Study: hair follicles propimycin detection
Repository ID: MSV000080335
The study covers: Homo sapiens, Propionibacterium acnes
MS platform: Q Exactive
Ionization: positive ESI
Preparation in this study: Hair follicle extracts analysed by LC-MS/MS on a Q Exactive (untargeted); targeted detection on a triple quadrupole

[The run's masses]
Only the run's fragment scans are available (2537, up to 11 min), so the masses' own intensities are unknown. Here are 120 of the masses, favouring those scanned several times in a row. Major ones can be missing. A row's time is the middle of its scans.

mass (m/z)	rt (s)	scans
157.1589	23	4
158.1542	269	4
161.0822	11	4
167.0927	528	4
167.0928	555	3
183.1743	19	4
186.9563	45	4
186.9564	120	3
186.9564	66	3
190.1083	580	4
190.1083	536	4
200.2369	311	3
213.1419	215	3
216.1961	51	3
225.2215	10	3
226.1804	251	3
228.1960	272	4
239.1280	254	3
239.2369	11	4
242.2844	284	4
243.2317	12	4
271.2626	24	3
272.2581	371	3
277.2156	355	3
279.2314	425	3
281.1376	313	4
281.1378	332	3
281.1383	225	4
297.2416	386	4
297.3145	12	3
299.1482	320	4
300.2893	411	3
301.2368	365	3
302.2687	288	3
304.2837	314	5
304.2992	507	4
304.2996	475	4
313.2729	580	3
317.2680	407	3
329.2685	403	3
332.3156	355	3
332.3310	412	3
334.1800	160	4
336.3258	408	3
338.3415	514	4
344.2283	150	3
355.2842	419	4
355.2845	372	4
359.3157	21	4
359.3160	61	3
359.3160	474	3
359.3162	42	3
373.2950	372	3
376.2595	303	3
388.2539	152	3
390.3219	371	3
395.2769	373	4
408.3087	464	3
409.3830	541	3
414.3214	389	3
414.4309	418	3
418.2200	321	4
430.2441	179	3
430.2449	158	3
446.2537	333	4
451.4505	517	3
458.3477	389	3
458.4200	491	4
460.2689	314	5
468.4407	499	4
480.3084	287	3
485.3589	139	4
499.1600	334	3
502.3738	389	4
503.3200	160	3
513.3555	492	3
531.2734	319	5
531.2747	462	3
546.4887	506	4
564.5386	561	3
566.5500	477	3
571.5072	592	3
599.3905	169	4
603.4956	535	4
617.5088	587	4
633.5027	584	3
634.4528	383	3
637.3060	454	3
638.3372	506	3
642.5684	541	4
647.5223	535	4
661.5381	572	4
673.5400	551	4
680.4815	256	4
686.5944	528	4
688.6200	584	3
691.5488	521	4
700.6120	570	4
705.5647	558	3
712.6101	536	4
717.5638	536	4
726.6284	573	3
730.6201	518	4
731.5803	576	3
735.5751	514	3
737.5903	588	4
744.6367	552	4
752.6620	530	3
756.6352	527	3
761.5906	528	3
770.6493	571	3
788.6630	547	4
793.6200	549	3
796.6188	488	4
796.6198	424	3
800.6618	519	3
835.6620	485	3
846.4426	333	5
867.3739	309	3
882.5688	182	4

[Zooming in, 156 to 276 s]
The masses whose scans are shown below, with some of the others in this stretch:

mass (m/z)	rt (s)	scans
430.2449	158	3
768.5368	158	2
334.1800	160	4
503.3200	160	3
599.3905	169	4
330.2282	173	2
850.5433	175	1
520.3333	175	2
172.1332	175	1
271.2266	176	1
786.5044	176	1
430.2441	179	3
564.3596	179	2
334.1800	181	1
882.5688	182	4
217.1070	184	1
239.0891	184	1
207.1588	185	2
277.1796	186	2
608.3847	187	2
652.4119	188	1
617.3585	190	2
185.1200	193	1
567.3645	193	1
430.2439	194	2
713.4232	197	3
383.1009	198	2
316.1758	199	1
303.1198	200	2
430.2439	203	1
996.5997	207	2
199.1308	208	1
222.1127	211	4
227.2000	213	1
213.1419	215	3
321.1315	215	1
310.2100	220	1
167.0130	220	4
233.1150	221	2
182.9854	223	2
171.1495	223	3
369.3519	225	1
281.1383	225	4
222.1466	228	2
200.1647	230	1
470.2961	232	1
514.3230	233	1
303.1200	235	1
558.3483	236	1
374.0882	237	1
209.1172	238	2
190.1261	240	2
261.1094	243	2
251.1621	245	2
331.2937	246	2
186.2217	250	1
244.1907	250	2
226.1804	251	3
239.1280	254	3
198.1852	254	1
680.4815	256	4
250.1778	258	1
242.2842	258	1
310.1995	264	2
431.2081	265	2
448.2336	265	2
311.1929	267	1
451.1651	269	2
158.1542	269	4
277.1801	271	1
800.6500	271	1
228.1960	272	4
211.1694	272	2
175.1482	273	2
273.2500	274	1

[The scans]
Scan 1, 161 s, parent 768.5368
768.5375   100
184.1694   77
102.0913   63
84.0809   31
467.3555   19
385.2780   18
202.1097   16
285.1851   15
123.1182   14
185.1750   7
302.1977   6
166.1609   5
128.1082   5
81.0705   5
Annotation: By mass alone: 84.0809 C5H10N+, 81.0705 C6H9+.

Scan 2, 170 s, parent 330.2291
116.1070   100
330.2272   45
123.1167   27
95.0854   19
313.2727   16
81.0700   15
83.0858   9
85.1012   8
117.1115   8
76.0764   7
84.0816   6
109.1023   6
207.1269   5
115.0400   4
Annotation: Tentative composition C17H32NO5+. A better scan would help confirm this. Estimated probability 0.64.
Annotated peaks: 76.0764: C3H10NO+ | 81.0700: C6H9+ | 83.0858: C6H11+ | 84.0816: C5H10N+ | 85.1012: C6H13+ | 95.0854: C7H11+ | 115.0400: C5H7O3+ | 116.1070: C6H14NO+ | 330.2272: C17H32NO5+ (precursor)

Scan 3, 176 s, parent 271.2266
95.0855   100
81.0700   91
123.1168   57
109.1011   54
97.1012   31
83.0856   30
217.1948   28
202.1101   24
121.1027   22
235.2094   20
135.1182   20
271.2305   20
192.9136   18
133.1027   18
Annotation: Likely formula C16H30O3 ([M+H]+, ion C16H31O3+). Estimated probability 0.89.
Annotated peaks: 81.0700: C6H9+ (C10H22O3 lost) | 83.0856: C6H11+ (C10H20O3 lost) | 95.0855: C7H11+ (C9H20O3 lost) | 97.1012: C7H13+ (C9H18O3 lost) | 109.1011: C8H13+ (C8H18O3 lost) | 217.1948: C16H25+ (3 H2O lost)

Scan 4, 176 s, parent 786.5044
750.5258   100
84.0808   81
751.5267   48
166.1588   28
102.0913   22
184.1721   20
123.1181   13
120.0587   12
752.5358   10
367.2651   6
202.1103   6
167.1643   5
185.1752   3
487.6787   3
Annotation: Tentative composition C34H76NO18+. This ion alone may not settle the call. Much of the strong signal is not assigned to this ion.

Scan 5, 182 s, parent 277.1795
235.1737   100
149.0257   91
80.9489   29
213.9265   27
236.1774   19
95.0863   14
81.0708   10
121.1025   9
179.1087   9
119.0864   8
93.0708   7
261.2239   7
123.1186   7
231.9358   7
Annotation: By mass alone: 119.0864 C9H11+, 95.0863 C7H11+, 93.0708 C7H9+, 81.0708 C6H9+.

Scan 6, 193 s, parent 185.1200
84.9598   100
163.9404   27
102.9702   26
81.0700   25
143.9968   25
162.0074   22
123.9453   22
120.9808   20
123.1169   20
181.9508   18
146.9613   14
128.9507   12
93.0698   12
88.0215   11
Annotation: No confident match or formula.

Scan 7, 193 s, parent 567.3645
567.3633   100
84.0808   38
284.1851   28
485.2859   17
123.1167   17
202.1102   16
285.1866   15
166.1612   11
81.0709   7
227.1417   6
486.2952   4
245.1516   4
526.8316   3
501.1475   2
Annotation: Possibly a dimer of the ion at 284.1851. By mass alone: 84.0808 C5H10N+.

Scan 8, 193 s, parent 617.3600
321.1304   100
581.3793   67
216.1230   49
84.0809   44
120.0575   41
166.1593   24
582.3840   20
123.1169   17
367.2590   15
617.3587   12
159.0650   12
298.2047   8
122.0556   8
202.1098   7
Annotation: By mass alone: 166.1593 C11H20N+, 84.0809 C5H10N+.

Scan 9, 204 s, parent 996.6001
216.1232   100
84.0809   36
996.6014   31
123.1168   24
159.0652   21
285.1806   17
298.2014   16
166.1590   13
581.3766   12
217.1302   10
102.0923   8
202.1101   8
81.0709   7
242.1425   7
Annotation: By mass alone: 166.1590 C11H20N+, 84.0809 C5H10N+.

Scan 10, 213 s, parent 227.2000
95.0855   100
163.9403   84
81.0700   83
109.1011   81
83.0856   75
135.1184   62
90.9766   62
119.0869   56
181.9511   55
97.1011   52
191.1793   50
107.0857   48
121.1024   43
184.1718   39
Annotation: Likely formula C14H26O2 ([M+H]+, ion C14H27O2+).

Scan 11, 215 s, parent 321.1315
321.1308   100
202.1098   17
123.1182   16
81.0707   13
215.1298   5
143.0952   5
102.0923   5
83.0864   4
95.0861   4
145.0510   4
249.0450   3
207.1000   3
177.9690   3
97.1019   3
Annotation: Tentative composition C15H22NaO6+. This ion alone may not settle the call.

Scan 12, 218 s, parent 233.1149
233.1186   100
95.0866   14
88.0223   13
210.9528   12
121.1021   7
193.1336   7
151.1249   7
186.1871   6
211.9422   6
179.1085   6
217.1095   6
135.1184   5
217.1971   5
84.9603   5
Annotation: Unknown.

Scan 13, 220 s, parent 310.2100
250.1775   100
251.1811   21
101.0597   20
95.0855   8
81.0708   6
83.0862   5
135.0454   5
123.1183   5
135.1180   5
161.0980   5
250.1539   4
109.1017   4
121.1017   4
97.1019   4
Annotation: By mass alone: 95.0855 C7H11+, 83.0862 C6H11+, 81.0708 C6H9+.

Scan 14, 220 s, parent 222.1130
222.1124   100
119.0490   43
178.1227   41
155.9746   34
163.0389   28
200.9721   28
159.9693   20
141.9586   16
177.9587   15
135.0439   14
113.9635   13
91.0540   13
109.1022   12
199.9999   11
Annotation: Composition C12H16NO3+; not identified further. A better scan would help confirm this.

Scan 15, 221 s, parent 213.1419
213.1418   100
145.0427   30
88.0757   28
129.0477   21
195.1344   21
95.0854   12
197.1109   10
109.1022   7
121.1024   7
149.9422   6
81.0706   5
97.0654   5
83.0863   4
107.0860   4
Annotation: By mass alone: 107.0860 C8H11+, 95.0854 C7H11+, 83.0863 C6H11+, 81.0706 C6H9+.

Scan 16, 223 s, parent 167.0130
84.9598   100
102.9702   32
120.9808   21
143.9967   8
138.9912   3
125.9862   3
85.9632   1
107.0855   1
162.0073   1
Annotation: Reads as inorganic or metal-containing ion. Estimated probability 0.80.

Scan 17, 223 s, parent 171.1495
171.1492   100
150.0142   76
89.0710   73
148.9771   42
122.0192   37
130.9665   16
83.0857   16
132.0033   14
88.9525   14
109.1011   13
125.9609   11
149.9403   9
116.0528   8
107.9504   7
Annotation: Tentative composition C9H19N2O+. This spectrum alone may not be enough to confirm it. Much of the strong signal is not assigned to this ion.

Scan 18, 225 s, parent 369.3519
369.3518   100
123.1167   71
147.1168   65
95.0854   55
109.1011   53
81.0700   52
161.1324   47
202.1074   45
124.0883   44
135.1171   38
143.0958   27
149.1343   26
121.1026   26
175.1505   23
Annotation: By mass alone: 161.1324 C12H17+, 147.1168 C11H15+, 109.1011 C8H13+, 95.0854 C7H11+, 81.0700 C6H9+.

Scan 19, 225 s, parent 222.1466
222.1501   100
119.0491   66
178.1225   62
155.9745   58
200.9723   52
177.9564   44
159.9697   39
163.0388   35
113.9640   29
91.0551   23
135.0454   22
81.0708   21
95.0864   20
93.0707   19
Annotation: By mass alone: 95.0864 C7H11+, 81.0708 C6H9+.

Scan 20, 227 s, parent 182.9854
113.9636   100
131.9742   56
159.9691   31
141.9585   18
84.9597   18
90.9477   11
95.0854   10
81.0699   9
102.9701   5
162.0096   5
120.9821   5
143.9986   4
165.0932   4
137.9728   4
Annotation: Reads as inorganic or metal-containing ion. Estimated probability 0.80.

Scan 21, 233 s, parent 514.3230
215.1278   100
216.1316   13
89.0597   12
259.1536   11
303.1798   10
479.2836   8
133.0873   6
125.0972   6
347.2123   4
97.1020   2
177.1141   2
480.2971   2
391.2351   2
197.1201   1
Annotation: Likely formula C23H44O11 ([M+NH4]+, ion C23H48NO11+). Estimated probability 0.87.
Structure candidates for C23H44O11 [M+NH4]+, most likely first: O=C(O)CCCCCCCC(=O)OCCOCCOCCOCCOCCOCCOCCO (in silico), p=0.15 | O=C(CCCCCCCC(=O)OCCOCCOCCOCCO)OCCOCCOCCO (in silico), p=0.07 | something else, p=0.78
Annotated peaks: 89.0597: C4H9O2+ | 215.1278: C11H19O4+ | 259.1536: C13H23O5+ | 479.2836: C23H43O10+ (H2O + NH3 lost)

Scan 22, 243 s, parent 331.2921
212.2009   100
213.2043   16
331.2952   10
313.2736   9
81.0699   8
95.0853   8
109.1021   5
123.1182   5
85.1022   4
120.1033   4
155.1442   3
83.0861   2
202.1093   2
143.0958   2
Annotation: By mass alone: 95.0853 C7H11+, 81.0699 C6H9+.

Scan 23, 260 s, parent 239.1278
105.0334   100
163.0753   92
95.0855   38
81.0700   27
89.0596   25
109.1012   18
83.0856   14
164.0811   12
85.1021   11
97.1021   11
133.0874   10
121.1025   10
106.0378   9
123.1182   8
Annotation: Likely formula C13H18O4 ([M+H]+, ion C13H19O4+). Estimated probability 0.81. Class: Benzene and substituted derivatives.
Structure candidates for C13H18O4 [M+H]+, most likely first: 1-(2-hydroxypropoxy)propan-2-yl benzoate, CC(O)COCC(C)OC(=O)c1ccccc1, p=0.14 | [(4S,5S)-4,5-dihydroxyhexan-2-yl] benzoate, CC(CC(O)C(C)O)OC(=O)c1ccccc1, p=0.05 | something else, p=0.81
Annotated peaks: 81.0700: C6H9+ (C7H10O4 lost) | 83.0856: C6H11+ (C7H8O4 lost) | 85.1021: C6H13+ (C7H6O4 lost) | 89.0596: C4H9O2+ (C9H10O2 lost) | 95.0855: C7H11+ (C6H8O4 lost) | 97.1021: C7H13+ (C6H6O4 lost) | 105.0334: C7H5O+ (C6H14O3 lost) | 109.1012: C8H13+ (C5H6O4 lost) | 163.0753: C10H11O2+ (C3H8O2 lost)

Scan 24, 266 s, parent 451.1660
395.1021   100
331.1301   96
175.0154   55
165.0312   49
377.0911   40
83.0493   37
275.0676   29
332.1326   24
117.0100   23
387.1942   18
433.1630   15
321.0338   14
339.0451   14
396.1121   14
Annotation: Tentative composition C19H33O8P2+. Estimated probability 0.61.
Annotated peaks: 83.0493: C5H7O+ | 165.0312: C5H10O4P+ | 175.0154: C6H8O4P+ | 377.0911: C15H23O7P2+ (C4H10O lost) | 395.1021: C15H25O8P2+ (C4H8 lost)

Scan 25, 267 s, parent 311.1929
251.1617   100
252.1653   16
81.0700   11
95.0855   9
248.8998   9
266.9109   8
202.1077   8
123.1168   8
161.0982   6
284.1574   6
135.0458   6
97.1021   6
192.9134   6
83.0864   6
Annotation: By mass alone: 95.0855 C7H11+, 83.0864 C6H11+, 81.0700 C6H9+.

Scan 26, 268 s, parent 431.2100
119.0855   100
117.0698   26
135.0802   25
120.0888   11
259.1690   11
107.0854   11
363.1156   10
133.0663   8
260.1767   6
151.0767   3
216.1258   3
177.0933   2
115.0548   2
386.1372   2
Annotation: By mass alone: 119.0855 C9H11+, 117.0698 C9H9+, 107.0854 C8H11+.

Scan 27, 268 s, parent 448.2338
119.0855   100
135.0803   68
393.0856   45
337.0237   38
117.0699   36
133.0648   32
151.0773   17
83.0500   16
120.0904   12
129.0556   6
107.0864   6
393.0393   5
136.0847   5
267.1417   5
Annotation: Tentative composition C24H34NO7+. Estimated probability 0.68.
Annotated peaks: 83.0500: C5H7O+ | 107.0864: C8H11+ | 117.0699: C9H9+ | 119.0855: C9H11+ | 129.0556: C6H9O3+ | 133.0648: C9H9O+ | 135.0803: C9H11O+

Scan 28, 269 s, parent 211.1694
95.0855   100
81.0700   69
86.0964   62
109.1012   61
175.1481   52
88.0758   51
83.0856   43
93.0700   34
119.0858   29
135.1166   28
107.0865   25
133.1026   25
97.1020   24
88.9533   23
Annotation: Neutral losses: 2 H2O to 175.1481. By mass alone: 109.1012 C8H13+, 97.1020 C7H13+, 95.0855 C7H11+, 93.0700 C7H9+, 83.0856 C6H11+, 81.0700 C6H9+.

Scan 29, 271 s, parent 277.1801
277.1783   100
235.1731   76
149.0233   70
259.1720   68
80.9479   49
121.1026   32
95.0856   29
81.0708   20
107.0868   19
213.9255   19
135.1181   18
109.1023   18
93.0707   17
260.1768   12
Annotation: Tentative composition C17H25O3+.

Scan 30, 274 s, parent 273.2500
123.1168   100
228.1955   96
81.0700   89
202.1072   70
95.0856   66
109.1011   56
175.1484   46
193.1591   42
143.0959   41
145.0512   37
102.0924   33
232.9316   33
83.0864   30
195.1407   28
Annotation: No annotation.

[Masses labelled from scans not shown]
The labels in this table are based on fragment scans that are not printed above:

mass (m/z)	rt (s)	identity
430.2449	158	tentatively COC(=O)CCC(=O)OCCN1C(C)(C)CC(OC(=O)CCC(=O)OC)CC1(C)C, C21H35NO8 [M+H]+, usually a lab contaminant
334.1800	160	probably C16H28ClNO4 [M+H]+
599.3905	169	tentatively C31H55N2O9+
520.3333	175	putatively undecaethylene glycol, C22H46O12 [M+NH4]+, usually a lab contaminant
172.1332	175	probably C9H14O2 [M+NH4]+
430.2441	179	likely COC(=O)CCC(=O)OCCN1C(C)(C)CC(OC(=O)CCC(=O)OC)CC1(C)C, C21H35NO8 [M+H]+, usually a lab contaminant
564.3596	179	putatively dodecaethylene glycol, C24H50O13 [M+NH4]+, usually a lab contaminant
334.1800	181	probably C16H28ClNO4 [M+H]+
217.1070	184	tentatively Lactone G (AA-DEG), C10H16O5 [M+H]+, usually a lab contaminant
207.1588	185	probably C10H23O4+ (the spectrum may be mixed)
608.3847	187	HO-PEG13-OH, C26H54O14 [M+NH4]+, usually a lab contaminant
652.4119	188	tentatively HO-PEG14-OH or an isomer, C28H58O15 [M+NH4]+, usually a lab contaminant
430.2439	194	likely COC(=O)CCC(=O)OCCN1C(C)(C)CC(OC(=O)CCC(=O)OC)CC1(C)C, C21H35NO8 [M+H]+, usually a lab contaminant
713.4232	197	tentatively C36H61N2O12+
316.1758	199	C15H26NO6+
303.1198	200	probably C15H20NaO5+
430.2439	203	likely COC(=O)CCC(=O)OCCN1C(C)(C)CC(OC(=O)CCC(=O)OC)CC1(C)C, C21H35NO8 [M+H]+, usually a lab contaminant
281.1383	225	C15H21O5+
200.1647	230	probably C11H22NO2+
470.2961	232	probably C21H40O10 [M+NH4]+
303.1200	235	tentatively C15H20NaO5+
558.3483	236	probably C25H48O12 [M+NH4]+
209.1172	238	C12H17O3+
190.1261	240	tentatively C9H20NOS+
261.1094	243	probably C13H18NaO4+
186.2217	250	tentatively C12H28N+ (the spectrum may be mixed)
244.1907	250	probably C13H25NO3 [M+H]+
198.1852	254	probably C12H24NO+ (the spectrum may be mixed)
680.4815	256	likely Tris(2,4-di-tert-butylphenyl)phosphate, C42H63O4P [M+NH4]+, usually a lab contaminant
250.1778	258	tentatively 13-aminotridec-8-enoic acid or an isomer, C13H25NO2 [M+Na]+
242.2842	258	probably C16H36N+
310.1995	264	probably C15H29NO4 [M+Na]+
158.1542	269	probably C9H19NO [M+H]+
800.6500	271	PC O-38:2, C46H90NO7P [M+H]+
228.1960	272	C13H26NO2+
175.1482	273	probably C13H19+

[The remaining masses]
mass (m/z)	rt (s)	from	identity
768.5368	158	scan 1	not assigned
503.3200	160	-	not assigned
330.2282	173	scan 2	tentatively C17H32NO5+
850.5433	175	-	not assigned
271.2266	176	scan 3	probably C16H30O3 [M+H]+
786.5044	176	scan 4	tentatively C34H76NO18+ (the spectrum may be mixed)
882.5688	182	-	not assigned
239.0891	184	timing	probably [M+Na]+ of the molecule that gives 217.1070 (tentatively Lactone G (AA-DEG)), usually a lab contaminant
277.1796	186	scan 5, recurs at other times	not assigned (perhaps background, or a peak's tail)
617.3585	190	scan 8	not assigned
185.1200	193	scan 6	not assigned
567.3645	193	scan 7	not assigned
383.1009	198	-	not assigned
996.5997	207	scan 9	not assigned
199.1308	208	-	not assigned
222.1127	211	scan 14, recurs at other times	probably C12H16NO3+ (perhaps background, or a peak's tail)
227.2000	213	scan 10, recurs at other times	probably C14H26O2 [M+H]+ (perhaps background, or a peak's tail)
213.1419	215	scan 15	not assigned
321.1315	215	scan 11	tentatively C15H22NaO6+
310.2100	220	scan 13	not assigned
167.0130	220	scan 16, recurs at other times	probably an inorganic or metal-containing ion (perhaps background, or a peak's tail)
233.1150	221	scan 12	not assigned
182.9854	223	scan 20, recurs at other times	probably an inorganic or metal-containing ion (perhaps background, or a peak's tail)
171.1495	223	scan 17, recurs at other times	tentatively C9H19N2O+ (the spectrum may be mixed) (perhaps background, or a peak's tail)
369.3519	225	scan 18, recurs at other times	not assigned (perhaps background, or a peak's tail)
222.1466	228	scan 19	not assigned
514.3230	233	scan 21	probably C23H44O11 [M+NH4]+
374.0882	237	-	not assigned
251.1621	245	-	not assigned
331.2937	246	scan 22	not assigned
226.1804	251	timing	probably [M+H-H2O]+ of the molecule that gives 244.1907 (C13H25NO3)
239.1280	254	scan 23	probably C13H18O4 [M+H]+
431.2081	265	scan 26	not assigned
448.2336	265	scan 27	tentatively C24H34NO7+
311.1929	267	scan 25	not assigned
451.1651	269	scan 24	tentatively C19H33O8P2+
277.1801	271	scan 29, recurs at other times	tentatively C17H25O3+ (perhaps background, or a peak's tail)
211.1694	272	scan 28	not assigned
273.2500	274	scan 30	not assigned

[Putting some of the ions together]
- At 184 s, 2 masses probably come from one molecule, tentatively Lactone G (AA-DEG) (C10H16O5), usually a lab contaminant: 217.1070 [M+H]+ and 239.0891 [M+Na]+.
- At 250 s, 2 masses probably come from one molecule, C13H25NO3: 244.1907 [M+H]+ and 226.1804 [M+H-H2O]+.